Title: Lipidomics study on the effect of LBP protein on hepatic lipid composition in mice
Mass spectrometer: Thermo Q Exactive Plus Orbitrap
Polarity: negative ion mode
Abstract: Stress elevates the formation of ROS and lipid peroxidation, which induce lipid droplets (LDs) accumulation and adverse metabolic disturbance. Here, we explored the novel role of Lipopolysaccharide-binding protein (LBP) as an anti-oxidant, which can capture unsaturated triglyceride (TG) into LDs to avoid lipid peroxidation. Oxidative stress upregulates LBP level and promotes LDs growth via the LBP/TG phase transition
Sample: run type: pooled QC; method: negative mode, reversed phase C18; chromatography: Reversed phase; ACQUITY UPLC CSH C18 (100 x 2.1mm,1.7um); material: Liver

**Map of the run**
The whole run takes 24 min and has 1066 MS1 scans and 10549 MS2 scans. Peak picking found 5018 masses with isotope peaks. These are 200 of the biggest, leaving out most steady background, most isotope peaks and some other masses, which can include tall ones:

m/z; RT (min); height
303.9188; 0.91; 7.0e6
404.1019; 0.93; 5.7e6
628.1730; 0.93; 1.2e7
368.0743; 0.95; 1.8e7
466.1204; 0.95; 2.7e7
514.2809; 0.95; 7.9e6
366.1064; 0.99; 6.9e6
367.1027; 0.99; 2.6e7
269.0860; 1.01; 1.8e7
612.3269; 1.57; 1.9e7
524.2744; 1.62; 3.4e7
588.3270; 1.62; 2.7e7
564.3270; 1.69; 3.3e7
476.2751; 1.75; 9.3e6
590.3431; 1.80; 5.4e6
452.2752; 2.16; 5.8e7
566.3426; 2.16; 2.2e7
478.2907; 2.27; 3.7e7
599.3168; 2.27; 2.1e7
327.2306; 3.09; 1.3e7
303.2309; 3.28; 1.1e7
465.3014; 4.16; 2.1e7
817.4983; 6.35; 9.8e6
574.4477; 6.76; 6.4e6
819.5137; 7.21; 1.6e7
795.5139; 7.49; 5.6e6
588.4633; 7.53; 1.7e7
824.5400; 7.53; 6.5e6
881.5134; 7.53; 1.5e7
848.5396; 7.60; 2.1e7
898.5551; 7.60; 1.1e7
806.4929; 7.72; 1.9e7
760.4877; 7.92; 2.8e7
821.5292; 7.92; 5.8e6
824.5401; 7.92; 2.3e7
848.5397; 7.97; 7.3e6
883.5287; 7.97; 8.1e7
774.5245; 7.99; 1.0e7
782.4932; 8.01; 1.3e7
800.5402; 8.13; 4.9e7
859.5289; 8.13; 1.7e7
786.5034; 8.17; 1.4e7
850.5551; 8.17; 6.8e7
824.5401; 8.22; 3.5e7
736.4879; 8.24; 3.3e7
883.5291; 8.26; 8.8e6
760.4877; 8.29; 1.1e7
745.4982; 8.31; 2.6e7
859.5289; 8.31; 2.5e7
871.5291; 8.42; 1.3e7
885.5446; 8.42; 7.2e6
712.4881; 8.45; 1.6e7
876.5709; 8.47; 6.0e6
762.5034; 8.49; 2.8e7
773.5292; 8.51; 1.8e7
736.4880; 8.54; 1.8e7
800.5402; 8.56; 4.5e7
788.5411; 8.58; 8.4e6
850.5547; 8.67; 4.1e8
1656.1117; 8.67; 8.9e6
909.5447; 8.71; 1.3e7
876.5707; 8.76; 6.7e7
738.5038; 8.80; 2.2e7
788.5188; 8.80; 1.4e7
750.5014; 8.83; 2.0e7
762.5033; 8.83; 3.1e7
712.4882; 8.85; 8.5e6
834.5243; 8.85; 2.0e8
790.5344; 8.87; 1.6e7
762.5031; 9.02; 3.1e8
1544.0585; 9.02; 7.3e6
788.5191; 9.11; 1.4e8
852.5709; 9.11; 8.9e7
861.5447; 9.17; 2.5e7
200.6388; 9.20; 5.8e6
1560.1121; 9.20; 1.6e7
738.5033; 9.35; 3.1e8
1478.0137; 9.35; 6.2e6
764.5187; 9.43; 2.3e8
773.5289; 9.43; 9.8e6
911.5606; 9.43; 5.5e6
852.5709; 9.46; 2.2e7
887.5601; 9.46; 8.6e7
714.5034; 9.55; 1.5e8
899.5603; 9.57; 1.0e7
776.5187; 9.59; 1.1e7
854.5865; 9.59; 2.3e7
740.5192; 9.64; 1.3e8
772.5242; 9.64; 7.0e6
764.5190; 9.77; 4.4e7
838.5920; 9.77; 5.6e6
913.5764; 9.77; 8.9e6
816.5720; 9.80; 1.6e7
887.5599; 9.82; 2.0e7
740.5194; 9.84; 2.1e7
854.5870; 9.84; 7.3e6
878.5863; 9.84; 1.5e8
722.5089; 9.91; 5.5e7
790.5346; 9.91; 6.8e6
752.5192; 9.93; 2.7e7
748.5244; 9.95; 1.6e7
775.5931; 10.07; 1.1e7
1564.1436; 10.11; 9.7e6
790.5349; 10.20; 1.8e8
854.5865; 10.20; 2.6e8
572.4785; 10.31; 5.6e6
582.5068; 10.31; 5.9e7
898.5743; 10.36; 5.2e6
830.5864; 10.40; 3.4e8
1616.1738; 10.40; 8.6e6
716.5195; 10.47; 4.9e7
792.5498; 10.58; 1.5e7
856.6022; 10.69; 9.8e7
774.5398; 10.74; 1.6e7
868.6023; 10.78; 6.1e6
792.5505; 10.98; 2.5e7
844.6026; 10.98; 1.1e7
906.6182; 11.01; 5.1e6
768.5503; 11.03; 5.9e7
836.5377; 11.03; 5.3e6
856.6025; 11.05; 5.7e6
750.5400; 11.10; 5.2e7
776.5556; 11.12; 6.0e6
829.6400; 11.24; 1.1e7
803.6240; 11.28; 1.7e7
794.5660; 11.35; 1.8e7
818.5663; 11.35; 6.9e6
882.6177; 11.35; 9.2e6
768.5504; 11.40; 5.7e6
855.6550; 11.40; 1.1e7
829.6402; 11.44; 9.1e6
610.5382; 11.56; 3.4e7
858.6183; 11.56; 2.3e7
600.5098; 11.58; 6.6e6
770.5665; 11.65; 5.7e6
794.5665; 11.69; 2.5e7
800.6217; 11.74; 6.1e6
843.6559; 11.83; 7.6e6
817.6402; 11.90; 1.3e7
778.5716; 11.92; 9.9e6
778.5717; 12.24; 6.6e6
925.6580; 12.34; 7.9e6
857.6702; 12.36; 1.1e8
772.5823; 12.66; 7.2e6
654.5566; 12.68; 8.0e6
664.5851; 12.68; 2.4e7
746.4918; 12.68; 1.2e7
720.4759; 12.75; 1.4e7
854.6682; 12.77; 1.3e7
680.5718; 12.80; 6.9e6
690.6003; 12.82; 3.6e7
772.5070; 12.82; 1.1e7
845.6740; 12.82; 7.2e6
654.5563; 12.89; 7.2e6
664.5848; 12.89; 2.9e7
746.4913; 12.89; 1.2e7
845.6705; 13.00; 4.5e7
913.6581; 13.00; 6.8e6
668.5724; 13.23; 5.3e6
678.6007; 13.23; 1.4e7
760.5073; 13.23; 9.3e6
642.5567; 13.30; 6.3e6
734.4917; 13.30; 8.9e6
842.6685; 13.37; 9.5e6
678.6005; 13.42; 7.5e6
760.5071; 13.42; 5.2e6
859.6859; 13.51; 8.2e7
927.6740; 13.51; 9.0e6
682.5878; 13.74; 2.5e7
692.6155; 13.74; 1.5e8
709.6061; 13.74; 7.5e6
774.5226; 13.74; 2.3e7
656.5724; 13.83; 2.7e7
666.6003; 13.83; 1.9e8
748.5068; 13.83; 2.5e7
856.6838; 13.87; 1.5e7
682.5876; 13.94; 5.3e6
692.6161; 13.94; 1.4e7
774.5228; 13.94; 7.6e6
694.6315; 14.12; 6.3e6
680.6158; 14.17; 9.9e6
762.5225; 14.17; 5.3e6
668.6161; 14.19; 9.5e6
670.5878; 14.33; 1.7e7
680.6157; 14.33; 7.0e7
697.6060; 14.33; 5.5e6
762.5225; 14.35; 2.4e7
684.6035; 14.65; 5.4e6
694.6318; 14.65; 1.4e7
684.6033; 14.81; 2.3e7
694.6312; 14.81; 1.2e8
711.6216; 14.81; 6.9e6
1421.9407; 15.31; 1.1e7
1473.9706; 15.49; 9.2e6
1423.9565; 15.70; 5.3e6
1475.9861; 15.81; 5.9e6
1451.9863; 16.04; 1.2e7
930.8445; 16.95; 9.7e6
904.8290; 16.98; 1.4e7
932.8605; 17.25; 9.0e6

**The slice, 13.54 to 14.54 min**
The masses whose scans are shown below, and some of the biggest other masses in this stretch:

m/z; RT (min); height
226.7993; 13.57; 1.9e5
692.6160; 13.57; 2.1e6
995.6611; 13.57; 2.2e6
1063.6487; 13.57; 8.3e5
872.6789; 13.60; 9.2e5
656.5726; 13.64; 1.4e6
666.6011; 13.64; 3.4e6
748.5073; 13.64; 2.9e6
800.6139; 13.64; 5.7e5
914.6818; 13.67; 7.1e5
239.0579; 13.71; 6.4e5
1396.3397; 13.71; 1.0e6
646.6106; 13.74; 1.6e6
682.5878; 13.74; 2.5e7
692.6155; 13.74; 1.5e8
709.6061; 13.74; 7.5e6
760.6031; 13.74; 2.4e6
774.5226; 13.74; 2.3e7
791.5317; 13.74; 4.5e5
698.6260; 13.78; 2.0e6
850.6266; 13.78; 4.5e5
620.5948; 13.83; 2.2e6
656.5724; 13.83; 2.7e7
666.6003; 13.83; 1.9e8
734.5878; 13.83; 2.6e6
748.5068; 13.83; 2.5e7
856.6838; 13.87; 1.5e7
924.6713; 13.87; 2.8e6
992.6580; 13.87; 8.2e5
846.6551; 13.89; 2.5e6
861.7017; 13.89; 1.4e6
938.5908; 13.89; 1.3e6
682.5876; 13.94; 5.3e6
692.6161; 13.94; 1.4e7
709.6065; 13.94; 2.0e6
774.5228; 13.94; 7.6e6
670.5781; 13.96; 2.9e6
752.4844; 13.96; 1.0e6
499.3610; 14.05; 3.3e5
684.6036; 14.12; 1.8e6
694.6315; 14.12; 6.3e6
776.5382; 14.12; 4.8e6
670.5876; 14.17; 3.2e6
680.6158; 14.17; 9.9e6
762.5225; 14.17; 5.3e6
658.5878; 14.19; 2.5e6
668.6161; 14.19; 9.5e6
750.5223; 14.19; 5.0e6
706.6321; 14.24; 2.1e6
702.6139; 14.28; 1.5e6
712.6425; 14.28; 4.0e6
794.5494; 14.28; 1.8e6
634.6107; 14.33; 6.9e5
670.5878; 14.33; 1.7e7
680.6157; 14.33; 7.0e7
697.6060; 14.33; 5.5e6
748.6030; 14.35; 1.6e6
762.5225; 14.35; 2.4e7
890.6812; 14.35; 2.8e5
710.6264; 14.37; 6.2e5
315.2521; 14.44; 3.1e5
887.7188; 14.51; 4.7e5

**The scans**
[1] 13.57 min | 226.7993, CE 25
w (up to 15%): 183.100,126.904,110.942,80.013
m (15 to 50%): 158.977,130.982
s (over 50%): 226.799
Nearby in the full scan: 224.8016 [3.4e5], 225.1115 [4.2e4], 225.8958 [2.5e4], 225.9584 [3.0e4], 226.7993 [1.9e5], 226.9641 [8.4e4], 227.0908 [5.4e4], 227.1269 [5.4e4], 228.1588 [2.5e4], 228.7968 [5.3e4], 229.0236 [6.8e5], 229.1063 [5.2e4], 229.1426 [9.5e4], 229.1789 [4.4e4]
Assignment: Reads as inorganic or metal-containing ion. Estimated probability 0.80. The spectrum may be mixed.

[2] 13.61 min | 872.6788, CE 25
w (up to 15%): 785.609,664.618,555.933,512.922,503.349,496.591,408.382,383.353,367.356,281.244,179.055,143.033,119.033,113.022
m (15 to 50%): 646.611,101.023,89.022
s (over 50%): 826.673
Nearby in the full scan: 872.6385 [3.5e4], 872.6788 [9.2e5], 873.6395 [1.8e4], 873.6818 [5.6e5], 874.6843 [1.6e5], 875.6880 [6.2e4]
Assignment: Ion formula C49H94NO11-; adduct and structure open. Estimated probability 0.98.
Peaks: 119.033 = C4H7O4-; 179.055 = C6H11O6-; 367.356 = C24H47O2-; 408.382 = C26H50NO2-; 646.611 = C42H80NO3-; 664.618 = C42H82NO4-; 785.609 = C45H85O10-; 826.673 = C48H92NO9-

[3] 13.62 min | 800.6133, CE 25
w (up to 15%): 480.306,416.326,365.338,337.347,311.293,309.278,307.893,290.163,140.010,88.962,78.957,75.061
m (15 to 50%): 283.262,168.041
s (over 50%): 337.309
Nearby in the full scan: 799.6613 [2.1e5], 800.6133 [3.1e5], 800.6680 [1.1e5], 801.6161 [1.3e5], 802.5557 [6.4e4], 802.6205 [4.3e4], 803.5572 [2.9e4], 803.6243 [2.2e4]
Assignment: Fragments are those of a phosphatidylethanolamine. Mass fits PE 18:0_22:1, C45H88NO8P, as [M-H]-.
Peaks: 168.041 = C4H11NO4P-; 283.262 = C18H35O2-; 309.278 = C20H37O2-; 311.293 = C20H39O2-; 337.309 = C22H41O2-

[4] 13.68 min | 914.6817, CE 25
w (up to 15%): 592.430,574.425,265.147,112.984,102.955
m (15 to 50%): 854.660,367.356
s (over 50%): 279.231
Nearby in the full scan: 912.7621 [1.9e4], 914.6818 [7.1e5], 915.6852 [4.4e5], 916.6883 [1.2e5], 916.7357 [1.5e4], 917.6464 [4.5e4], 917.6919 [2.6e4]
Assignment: [M+HCOO]- of PC 18:2_24:0, C50H96NO8P (rule-based lipid annotation). Double-bond positions are not determined.
Peaks: 279.231 = C18H31O2-; 367.356 = C24H47O2-; 592.430 = C31H63NO7P-; 854.660 = C49H93NO8P-

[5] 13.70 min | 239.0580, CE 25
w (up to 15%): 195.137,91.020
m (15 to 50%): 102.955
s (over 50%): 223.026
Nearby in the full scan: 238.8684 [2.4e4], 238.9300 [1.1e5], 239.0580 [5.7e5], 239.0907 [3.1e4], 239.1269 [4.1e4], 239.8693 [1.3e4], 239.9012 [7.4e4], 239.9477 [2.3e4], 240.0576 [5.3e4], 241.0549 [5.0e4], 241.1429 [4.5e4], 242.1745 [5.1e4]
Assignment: Candidate ion formulas, none certain: C11H12ClN2O2- 0.29; C8H15O6S- 0.13.

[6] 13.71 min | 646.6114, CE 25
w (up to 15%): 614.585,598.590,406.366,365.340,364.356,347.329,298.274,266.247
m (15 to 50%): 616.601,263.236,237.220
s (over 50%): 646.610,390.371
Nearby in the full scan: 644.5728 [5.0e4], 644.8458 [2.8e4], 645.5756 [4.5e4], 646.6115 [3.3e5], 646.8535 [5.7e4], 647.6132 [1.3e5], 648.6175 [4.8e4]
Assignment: Ion formula C42H80NO3-; adduct and structure open. Estimated probability 1.00. Class: Sphingolipids.
Peaks: 237.220 = C16H29O-; 263.236 = C18H31O-; 266.247 = C17H32NO-; 347.329 = C24H43O-; 364.356 = C24H46NO-; 365.340 = C24H45O2-; 390.371 = C26H48NO-; 406.366 = C26H48NO2-; 598.590 = C41H76NO-; 614.585 = C41H76NO2-; 616.601 = C41H78NO2-; 646.610 = C42H80NO3- (precursor)

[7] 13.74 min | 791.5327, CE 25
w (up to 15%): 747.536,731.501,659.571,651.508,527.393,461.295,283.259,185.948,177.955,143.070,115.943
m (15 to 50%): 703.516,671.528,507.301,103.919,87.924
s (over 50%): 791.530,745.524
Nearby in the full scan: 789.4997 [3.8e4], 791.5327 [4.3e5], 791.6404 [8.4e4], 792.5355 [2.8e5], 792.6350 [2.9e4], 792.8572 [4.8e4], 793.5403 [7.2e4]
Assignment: No confident match or formula.

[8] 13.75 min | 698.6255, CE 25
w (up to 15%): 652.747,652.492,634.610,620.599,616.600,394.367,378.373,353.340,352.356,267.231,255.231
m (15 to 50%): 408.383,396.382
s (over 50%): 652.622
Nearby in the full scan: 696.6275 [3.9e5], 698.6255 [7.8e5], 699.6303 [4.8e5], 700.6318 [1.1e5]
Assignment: Ion formula C42H84NO6-; adduct and structure open. Estimated probability 1.00. Class: Sphingolipids.
Peaks: 267.231 = C17H31O2-; 352.356 = C23H46NO-; 353.340 = C23H45O2-; 396.382 = C25H50NO2-; 408.383 = C26H50NO2-; 652.622 = C41H82NO4-

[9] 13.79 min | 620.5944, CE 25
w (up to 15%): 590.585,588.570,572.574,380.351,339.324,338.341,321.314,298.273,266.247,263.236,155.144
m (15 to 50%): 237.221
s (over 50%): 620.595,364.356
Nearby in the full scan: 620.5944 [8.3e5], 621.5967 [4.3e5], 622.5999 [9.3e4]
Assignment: C40H79NO3, [M-H]-: Cer 40:1;O2 or an isomer (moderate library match). Compound class: ceramide.
Peaks: 237.221 = C16H29O-; 263.236 = C18H31O-; 266.247 = C17H32NO-; 298.273 = C18H36NO2-; 321.314 = C22H41O-; 338.341 = C22H44NO-; 339.324 = C22H43O2-; 364.356 = C24H46NO-; 380.351 = C24H46NO2-; 588.570 = C39H74NO2-; 590.585 = C39H76NO2-; 620.595 = C40H78NO3- (precursor)

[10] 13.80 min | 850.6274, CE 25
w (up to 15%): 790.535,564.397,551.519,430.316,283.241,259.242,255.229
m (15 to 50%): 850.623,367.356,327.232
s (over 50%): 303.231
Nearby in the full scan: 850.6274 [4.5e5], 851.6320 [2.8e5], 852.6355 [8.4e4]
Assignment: Ion C49H89NO8P-, likely [M-H]- of C49H90NO8P; structure open. Estimated probability 0.91. Class: Glycerophospholipids.
Peaks: 259.242 = C19H31-; 283.241 = C21H31-; 303.231 = C20H31O2-; 367.356 = C24H47O2-; 850.623 = C49H89NO8P- (precursor)

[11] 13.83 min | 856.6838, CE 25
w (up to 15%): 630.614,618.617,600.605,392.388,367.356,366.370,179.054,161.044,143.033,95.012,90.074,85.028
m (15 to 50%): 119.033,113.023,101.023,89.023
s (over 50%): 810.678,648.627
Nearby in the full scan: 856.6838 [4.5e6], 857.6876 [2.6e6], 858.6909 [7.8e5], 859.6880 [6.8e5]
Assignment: Ion formula C49H94NO10-; adduct and structure open. Estimated probability 0.99.
Peaks: 101.023 = C4H5O3-; 113.023 = C5H5O3-; 119.033 = C4H7O4-; 143.033 = C6H7O4-; 161.044 = C6H9O5-; 179.054 = C6H11O6-; 367.356 = C24H47O2-; 648.627 = C42H82NO3-; 810.678 = C48H92NO8-

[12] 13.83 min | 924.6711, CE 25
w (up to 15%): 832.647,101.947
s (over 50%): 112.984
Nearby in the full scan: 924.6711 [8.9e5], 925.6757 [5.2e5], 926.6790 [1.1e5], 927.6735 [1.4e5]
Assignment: Appears at about the same time as scan 11, and together they fit one molecule, C48H93NO8, as [M+HCOO]- there and [M+HCOO+HCOONa]- here. That would make the ion C50H95NNaO12-.
Peaks: 112.984 = C2H2NaO4-

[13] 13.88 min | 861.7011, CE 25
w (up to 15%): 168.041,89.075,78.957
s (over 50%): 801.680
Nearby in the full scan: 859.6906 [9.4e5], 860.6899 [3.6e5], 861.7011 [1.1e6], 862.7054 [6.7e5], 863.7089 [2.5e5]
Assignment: Lipid: SM 42:0;O2 (C47H97N2O6P, [M+HCOO]-). Only the total of carbons and double bonds is known.
Peaks: 168.041 = C4H11NO4P-; 801.680 = C46H94N2O6P-

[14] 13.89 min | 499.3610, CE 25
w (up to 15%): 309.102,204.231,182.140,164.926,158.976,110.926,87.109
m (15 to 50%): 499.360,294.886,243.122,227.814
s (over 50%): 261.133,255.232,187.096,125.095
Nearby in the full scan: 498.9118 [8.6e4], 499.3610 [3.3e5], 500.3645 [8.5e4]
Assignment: Candidate ion formulas, none certain: C22H52N4O6P- 0.22.

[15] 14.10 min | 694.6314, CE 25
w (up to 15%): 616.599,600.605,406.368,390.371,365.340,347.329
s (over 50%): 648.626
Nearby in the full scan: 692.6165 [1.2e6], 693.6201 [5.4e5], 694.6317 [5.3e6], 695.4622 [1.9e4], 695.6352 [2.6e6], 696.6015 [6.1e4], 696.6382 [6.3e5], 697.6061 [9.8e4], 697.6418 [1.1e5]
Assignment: Ion formula C43H84NO5-; adduct and structure open. Estimated probability 1.00. Class: Sphingolipids.
Peaks: 390.371 = C26H48NO-; 616.599 = C41H78NO2-; 648.626 = C42H82NO3-

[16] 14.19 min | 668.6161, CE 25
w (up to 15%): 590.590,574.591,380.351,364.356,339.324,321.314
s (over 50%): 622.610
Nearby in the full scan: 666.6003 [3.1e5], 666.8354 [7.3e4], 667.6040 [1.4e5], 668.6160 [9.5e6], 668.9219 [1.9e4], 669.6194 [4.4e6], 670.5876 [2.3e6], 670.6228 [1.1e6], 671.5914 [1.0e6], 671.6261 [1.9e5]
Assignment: Ion formula C41H82NO5-; adduct and structure open. Estimated probability 1.00. Class: Sphingolipids.
Peaks: 364.356 = C24H46NO-; 622.610 = C40H80NO3-

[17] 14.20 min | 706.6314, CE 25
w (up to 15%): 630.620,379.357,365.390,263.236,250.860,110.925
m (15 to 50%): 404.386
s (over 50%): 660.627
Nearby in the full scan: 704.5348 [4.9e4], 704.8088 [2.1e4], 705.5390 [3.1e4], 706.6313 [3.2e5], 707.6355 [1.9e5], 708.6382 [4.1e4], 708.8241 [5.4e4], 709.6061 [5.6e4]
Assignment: Ion formula C44H84NO5-; adduct and structure open. Estimated probability 1.00. Class: Sphingolipids.
Peaks: 263.236 = C18H31O-; 404.386 = C27H50NO-; 660.627 = C43H82NO3-

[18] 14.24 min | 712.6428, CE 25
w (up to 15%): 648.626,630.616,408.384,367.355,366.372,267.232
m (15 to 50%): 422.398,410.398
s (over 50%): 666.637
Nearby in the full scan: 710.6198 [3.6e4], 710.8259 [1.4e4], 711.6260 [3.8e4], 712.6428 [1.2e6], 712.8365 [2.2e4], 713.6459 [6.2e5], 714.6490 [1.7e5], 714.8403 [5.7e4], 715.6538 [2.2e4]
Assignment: Ion formula C43H86NO6-; adduct and structure open. Estimated probability 1.00. Class: Sphingolipids.
Peaks: 267.232 = C17H31O2-; 366.372 = C24H48NO-; 367.355 = C24H47O2-; 410.398 = C26H52NO2-; 422.398 = C27H52NO2-; 630.616 = C42H80NO2-; 666.637 = C42H84NO4-

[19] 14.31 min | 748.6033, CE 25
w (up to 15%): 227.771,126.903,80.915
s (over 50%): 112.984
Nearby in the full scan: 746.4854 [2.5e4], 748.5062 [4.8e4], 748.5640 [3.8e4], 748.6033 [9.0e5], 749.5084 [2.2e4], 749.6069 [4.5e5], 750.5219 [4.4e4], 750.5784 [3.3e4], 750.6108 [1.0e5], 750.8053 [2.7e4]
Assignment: Ion formula C43H83NNaO7-; adduct and structure open. Another ion of the same compound would help confirm this. Estimated probability 0.94.
Peaks: 112.984 = C2H2NaO4-

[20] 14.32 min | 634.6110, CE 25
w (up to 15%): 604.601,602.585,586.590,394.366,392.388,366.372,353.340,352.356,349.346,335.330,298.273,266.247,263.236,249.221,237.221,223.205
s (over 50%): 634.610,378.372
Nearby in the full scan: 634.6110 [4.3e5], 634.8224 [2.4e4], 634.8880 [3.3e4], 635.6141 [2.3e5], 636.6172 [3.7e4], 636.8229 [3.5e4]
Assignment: Ion formula C41H80NO3-; adduct and structure open. Estimated probability 1.00. Class: Sphingolipids.
Peaks: 237.221 = C16H29O-; 263.236 = C18H31O-; 266.247 = C17H32NO-; 335.330 = C23H43O-; 352.356 = C23H46NO-; 353.340 = C23H45O2-; 378.372 = C25H48NO-; 394.366 = C25H48NO2-; 586.590 = C40H76NO-; 602.585 = C40H76NO2-; 604.601 = C40H78NO2-; 634.610 = C41H80NO3- (precursor)

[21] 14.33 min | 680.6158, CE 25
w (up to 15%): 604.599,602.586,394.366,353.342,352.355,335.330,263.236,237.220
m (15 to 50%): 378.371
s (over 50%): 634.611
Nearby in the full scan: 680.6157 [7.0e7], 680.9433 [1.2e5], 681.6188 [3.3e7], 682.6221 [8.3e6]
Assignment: Comes out with scan 20, and together they fit one molecule, C41H81NO3, as [M-H]- there and [M+HCOO]- here. That would make the ion C42H82NO5-.
Peaks: 237.220 = C16H29O-; 263.236 = C18H31O-; 352.355 = C23H46NO-; 378.371 = C25H48NO-; 604.599 = C40H78NO2-; 634.611 = C41H80NO3-

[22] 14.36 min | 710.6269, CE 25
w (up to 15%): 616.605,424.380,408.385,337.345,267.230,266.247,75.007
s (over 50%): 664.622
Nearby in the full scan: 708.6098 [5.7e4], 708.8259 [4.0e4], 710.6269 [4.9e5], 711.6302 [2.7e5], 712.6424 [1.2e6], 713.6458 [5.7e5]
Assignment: Ion formula C43H84NO6-; adduct and structure open. Estimated probability 0.99.
Peaks: 664.622 = C42H82NO4-

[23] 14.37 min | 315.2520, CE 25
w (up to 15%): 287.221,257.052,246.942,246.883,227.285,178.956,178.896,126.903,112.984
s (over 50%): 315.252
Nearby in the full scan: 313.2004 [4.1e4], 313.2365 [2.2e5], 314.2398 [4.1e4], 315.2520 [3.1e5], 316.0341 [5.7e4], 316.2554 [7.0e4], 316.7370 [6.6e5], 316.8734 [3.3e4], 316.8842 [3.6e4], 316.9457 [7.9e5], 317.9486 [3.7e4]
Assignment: Best ion formula, uncertain: C18H35O4-. Another ion of the same compound would help confirm this.

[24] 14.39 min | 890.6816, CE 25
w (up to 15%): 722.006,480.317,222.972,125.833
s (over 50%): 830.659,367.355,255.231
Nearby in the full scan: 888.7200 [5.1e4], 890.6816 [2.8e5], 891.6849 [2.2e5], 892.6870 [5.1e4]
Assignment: Fragments are those of a phosphatidylcholine. Mass fits PC 16:0_24:0, C48H96NO8P, as [M+HCOO]-. Branching and the place of the chain on the backbone are not determined.
Peaks: 255.231 = C16H31O2-; 367.355 = C24H47O2-; 830.659 = C47H93NO8P-

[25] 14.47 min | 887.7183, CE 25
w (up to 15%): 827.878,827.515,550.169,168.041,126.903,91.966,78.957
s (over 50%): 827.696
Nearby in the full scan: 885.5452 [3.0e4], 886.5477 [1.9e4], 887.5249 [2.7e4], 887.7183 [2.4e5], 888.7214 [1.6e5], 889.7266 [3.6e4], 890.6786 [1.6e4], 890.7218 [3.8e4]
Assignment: Lipid: SM 44:1;O2 (C49H99N2O6P, [M+HCOO]-). Sum composition; the individual chains are not resolved.
Peaks: 168.041 = C4H11NO4P-; 827.696 = C48H96N2O6P-

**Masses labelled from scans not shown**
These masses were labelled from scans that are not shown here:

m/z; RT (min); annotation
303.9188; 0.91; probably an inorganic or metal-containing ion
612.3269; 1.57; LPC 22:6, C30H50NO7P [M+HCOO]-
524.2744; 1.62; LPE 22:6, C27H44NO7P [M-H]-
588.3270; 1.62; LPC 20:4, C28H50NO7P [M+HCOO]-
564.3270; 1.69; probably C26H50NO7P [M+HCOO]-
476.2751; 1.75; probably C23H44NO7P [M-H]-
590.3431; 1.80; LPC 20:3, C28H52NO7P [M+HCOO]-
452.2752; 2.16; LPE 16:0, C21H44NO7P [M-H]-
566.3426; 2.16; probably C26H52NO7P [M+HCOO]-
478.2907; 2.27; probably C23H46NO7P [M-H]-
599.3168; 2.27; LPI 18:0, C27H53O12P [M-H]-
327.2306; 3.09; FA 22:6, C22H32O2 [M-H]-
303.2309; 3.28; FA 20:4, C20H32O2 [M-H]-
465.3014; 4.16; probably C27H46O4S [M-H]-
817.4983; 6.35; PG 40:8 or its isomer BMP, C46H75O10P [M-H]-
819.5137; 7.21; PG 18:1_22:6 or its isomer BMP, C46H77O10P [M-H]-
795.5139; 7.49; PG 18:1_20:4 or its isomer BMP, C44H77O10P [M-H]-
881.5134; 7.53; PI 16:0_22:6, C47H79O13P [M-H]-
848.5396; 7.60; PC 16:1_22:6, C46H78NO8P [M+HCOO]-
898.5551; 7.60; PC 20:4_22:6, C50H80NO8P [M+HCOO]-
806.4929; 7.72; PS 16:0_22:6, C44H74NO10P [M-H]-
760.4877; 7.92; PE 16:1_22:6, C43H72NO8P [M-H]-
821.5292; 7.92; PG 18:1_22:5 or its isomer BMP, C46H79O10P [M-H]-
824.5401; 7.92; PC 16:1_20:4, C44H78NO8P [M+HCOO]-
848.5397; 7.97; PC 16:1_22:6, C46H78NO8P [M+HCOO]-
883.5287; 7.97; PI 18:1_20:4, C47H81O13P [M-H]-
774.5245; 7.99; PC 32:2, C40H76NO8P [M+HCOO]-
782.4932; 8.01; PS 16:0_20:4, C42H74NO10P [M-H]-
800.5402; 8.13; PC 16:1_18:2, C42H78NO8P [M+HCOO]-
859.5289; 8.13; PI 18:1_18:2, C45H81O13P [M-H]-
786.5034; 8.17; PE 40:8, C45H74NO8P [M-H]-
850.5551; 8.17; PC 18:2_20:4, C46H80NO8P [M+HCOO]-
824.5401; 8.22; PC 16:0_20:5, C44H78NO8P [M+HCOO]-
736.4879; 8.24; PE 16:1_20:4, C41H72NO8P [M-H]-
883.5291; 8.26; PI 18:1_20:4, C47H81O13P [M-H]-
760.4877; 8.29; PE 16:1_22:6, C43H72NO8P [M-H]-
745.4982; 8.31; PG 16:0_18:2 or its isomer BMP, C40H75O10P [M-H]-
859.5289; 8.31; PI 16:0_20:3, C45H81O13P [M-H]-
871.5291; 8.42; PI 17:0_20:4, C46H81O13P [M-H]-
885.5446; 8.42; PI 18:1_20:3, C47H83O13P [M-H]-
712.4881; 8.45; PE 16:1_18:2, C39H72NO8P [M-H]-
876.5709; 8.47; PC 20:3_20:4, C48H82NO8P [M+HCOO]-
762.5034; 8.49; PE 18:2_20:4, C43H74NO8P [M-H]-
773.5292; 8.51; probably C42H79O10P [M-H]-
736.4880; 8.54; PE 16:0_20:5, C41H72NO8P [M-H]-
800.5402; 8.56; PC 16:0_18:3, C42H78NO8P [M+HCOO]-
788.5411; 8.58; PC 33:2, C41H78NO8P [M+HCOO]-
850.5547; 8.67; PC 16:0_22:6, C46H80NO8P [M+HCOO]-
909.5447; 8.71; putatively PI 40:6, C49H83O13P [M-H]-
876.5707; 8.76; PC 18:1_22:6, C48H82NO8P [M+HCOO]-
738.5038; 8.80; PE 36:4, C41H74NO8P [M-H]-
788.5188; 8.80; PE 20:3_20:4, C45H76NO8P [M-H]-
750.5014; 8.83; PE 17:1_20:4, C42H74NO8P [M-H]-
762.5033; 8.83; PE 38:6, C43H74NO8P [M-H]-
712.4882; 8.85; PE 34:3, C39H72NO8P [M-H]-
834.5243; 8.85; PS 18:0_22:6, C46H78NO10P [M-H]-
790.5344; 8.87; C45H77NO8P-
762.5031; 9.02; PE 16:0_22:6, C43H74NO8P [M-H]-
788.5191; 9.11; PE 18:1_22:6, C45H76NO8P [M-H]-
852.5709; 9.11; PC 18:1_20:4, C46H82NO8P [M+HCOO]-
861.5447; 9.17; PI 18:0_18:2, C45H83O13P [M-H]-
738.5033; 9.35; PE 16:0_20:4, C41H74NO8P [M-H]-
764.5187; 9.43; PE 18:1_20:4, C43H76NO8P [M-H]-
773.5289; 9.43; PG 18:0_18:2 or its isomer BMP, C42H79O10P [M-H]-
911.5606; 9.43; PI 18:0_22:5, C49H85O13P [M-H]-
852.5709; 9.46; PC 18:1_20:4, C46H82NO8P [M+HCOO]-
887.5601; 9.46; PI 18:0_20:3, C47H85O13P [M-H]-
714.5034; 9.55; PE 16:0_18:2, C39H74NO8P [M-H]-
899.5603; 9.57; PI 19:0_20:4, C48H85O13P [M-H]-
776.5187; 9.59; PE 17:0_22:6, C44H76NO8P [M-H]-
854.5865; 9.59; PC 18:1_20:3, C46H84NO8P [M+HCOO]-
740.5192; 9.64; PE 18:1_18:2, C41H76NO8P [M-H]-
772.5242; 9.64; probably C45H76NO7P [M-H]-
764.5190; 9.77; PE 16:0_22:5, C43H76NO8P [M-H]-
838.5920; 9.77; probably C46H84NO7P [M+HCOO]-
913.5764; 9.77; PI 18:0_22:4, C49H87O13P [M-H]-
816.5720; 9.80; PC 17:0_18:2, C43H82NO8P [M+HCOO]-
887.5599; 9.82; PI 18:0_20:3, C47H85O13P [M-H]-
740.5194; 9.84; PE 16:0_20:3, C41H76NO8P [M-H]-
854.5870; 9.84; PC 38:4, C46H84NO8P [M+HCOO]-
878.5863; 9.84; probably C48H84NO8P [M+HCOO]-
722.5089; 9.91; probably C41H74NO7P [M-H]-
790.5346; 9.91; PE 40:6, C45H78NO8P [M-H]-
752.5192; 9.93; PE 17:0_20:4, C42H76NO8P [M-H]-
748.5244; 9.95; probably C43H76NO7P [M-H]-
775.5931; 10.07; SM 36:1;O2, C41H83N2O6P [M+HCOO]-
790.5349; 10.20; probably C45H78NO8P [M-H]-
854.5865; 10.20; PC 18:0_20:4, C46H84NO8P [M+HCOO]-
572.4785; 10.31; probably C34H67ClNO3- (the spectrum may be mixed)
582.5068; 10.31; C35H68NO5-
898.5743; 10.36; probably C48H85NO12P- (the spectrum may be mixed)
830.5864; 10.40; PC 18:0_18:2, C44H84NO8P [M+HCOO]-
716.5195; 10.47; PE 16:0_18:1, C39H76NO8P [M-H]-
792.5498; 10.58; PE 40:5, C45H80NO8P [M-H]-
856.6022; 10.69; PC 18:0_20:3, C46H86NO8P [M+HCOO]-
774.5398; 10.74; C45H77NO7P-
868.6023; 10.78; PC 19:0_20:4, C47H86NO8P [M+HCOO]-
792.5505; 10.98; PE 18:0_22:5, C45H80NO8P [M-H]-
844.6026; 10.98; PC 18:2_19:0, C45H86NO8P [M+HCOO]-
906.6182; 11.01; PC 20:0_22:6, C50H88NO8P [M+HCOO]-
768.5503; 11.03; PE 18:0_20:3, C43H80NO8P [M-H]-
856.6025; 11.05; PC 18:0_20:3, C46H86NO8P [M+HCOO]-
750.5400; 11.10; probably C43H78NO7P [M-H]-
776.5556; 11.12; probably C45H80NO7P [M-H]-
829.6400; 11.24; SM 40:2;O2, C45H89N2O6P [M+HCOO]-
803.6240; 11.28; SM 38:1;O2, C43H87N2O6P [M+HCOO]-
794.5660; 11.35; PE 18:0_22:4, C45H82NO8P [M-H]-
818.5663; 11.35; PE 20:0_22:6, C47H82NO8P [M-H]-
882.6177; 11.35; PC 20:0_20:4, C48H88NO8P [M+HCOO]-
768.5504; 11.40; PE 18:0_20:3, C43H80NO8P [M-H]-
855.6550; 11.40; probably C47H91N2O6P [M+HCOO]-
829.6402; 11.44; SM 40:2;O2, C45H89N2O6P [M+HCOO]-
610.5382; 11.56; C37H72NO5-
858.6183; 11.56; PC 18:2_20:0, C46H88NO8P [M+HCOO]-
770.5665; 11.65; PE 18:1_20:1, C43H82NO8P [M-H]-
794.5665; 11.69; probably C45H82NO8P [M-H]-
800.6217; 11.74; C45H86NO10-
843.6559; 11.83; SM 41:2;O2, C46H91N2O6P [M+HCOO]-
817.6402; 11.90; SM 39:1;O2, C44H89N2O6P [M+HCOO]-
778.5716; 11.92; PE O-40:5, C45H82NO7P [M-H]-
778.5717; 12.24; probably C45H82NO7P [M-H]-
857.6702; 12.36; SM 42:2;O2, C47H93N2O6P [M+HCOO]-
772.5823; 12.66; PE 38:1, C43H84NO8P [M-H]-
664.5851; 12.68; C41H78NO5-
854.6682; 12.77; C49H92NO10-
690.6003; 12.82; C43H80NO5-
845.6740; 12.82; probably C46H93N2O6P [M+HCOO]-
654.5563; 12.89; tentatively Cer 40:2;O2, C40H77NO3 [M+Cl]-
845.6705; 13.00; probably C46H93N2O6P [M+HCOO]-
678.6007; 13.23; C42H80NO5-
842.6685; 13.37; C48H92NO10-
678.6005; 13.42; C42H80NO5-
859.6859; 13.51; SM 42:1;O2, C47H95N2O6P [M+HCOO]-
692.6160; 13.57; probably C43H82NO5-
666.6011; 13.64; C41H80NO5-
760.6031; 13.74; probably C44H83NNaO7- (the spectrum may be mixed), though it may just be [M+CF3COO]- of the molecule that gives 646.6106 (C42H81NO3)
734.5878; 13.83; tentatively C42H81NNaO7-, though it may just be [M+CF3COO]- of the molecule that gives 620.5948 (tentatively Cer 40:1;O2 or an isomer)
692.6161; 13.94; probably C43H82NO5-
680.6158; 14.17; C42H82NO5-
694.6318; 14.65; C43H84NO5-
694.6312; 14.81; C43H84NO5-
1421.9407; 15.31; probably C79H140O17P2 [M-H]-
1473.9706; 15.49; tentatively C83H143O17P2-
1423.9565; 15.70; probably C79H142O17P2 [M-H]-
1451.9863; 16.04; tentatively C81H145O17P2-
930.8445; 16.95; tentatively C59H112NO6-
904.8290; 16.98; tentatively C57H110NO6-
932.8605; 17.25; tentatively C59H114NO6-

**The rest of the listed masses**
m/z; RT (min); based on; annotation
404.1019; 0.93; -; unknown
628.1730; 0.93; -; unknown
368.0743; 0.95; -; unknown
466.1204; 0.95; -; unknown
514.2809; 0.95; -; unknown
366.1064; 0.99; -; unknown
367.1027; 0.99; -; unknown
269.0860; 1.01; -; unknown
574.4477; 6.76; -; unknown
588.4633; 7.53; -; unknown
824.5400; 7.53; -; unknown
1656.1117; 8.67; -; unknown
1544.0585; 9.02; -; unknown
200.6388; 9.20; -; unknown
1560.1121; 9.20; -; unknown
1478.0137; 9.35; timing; probably [2M-H]- of the molecule that gives 738.5033 (PE 16:0_20:4)
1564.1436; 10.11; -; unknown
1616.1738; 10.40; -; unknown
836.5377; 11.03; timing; probably [M-H+HCOONa]- of the molecule that gives 768.5503 (PE 18:0_20:3)
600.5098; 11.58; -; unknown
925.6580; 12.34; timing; probably [M+HCOO+HCOONa]- of the molecule that gives 857.6702 (SM 42:2;O2)
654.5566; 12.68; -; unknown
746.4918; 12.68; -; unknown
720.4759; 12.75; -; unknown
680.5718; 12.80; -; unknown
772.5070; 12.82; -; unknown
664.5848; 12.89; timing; probably [M+HCOO]- of the molecule that gives 654.5563 (tentatively Cer 40:2;O2)
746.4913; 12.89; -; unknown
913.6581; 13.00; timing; probably [M+HCOO+HCOONa]- of the molecule that gives 845.6705 (C46H93N2O6P)
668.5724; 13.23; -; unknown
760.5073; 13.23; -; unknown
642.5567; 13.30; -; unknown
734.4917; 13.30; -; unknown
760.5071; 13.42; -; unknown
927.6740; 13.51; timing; probably [M+HCOO+HCOONa]- of the molecule that gives 859.6859 (SM 42:1;O2)
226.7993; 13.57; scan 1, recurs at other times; probably an inorganic or metal-containing ion (perhaps background, or a peak's tail)
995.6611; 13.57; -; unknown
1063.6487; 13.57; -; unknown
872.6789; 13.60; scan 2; C49H94NO11-
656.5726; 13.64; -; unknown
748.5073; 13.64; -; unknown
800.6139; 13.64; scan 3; PE 18:0_22:1, C45H88NO8P [M-H]-
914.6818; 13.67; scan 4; PC 18:2_24:0, C50H96NO8P [M+HCOO]-
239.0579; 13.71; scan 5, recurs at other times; unknown (perhaps background, or a peak's tail)
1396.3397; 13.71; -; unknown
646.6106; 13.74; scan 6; C42H80NO3-, which with 692.6155, 682.5878 and 709.6061 fits [M-H]- of C42H81NO3
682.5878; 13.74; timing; probably [M+Cl]- of the molecule that gives 646.6106 (C42H81NO3)
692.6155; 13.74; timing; probably [M+HCOO]- of the molecule that gives 646.6106 (C42H81NO3)
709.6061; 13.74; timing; probably [M+NO3]- of the molecule that gives 646.6106 (C42H81NO3)
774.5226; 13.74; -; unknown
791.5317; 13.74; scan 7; unknown
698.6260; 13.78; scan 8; C42H84NO6-
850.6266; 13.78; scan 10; probably C49H90NO8P [M-H]-
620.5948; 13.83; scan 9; tentatively Cer 40:1;O2 or an isomer, C40H79NO3 [M-H]-
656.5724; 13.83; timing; probably [M+Cl]- of the molecule that gives 620.5948 (tentatively Cer 40:1;O2 or an isomer)
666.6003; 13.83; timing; probably [M+HCOO]- of the molecule that gives 620.5948 (tentatively Cer 40:1;O2 or an isomer)
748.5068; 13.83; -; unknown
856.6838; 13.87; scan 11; C49H94NO10-, which with 846.6551 and 924.6713 fits [M+HCOO]- of C48H93NO8
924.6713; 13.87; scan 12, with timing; probably [M+HCOO+HCOONa]- of the molecule that gives 856.6838 (C48H93NO8)
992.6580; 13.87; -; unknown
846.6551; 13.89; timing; probably [M+Cl]- of the molecule that gives 856.6838 (C48H93NO8)
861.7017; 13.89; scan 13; SM 42:0;O2, C47H97N2O6P [M+HCOO]-
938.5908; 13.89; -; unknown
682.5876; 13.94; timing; probably [M+Cl]- of the molecule that gives 692.6161 (C42H81NO3)
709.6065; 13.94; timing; probably [M+NO3]- of the molecule that gives 692.6161 (C42H81NO3)
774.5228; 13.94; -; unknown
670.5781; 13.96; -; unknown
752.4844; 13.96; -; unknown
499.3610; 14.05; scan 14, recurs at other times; unknown (perhaps background, or a peak's tail)
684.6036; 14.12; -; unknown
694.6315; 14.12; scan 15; C43H84NO5-
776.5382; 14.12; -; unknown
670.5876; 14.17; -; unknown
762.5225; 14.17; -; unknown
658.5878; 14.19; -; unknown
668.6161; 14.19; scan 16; C41H82NO5-
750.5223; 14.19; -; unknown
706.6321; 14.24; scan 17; C44H84NO5-
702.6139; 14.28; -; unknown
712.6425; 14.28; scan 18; C43H86NO6-
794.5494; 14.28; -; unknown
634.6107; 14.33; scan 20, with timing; probably [M-H]- of the molecule that gives 680.6157 (C41H81NO3)
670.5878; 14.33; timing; probably [M+Cl]- of the molecule that gives 680.6157 (C41H81NO3)
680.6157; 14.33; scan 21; C42H82NO5-, which with 634.6107, 670.5878, 697.6060 and 748.6030 fits [M+HCOO]- of C41H81NO3
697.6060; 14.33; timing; probably [M+NO3]- of the molecule that gives 680.6157 (C41H81NO3)
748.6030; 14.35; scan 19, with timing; probably [M+HCOO+HCOONa]- of the molecule that gives 680.6157 (C41H81NO3)
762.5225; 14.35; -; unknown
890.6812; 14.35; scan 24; PC 16:0_24:0, C48H96NO8P [M+HCOO]-
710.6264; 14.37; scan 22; C43H84NO6-
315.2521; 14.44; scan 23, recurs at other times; tentatively C18H35O4- (perhaps background, or a peak's tail)
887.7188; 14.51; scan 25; SM 44:1;O2, C49H99N2O6P [M+HCOO]-
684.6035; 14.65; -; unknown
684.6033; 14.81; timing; probably [M+Cl]- of the molecule that gives 694.6312 (C42H83NO3)
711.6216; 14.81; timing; probably [M+NO3]- of the molecule that gives 694.6312 (C42H83NO3)
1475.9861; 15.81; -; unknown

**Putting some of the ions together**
- At 9.35 min, 2 masses probably come from one molecule, PE 16:0_20:4 (C41H74NO8P): 738.5033 [M-H]- and 1478.0137 [2M-H]-.
- At 11.03 min, 2 masses probably come from one molecule, PE 18:0_20:3 (C43H80NO8P): 768.5503 [M-H]- and 836.5377 [M-H+HCOONa]-.
- At 12.36 min, 2 masses probably come from one molecule, SM 42:2;O2 (C47H93N2O6P): 857.6702 [M+HCOO]- and 925.6580 [M+HCOO+HCOONa]-.
- At 12.89 min, 2 masses probably come from one molecule, tentatively Cer 40:2;O2 (C40H77NO3): 654.5563 [M+Cl]- and 664.5848 [M+HCOO]-.
- At 13.00 min, 2 masses probably come from one molecule, C46H93N2O6P: 845.6705 [M+HCOO]- and 913.6581 [M+HCOO+HCOONa]-.
- At 13.51 min, 2 masses probably come from one molecule, SM 42:1;O2 (C47H95N2O6P): 859.6859 [M+HCOO]- and 927.6740 [M+HCOO+HCOONa]-.
- At 13.74 min, 4 masses probably come from one molecule, C42H81NO3: 646.6106 [M-H]-, 692.6155 [M+HCOO]-, 682.5878 [M+Cl]- and 709.6061 [M+NO3]-.
- At 13.83 min, 3 masses probably come from one molecule, tentatively Cer 40:1;O2 or an isomer (C40H79NO3): 620.5948 [M-H]-, 666.6003 [M+HCOO]- and 656.5724 [M+Cl]-.
- At 13.87 min, 3 masses probably come from one molecule, C48H93NO8: 856.6838 [M+HCOO]-, 846.6551 [M+Cl]- and 924.6713 [M+HCOO+HCOONa]-.
- At 13.94 min, 3 masses probably come from one molecule, C42H81NO3: 692.6161 [M+HCOO]-, 682.5876 [M+Cl]- and 709.6065 [M+NO3]-.
- At 14.33 min, 5 masses probably come from one molecule, C41H81NO3: 680.6157 [M+HCOO]-, 634.6107 [M-H]-, 670.5878 [M+Cl]-, 697.6060 [M+NO3]- and 748.6030 [M+HCOO+HCOONa]-.
- At 14.81 min, 3 masses probably come from one molecule, C42H83NO3: 694.6312 [M+HCOO]-, 684.6033 [M+Cl]- and 711.6216 [M+NO3]-.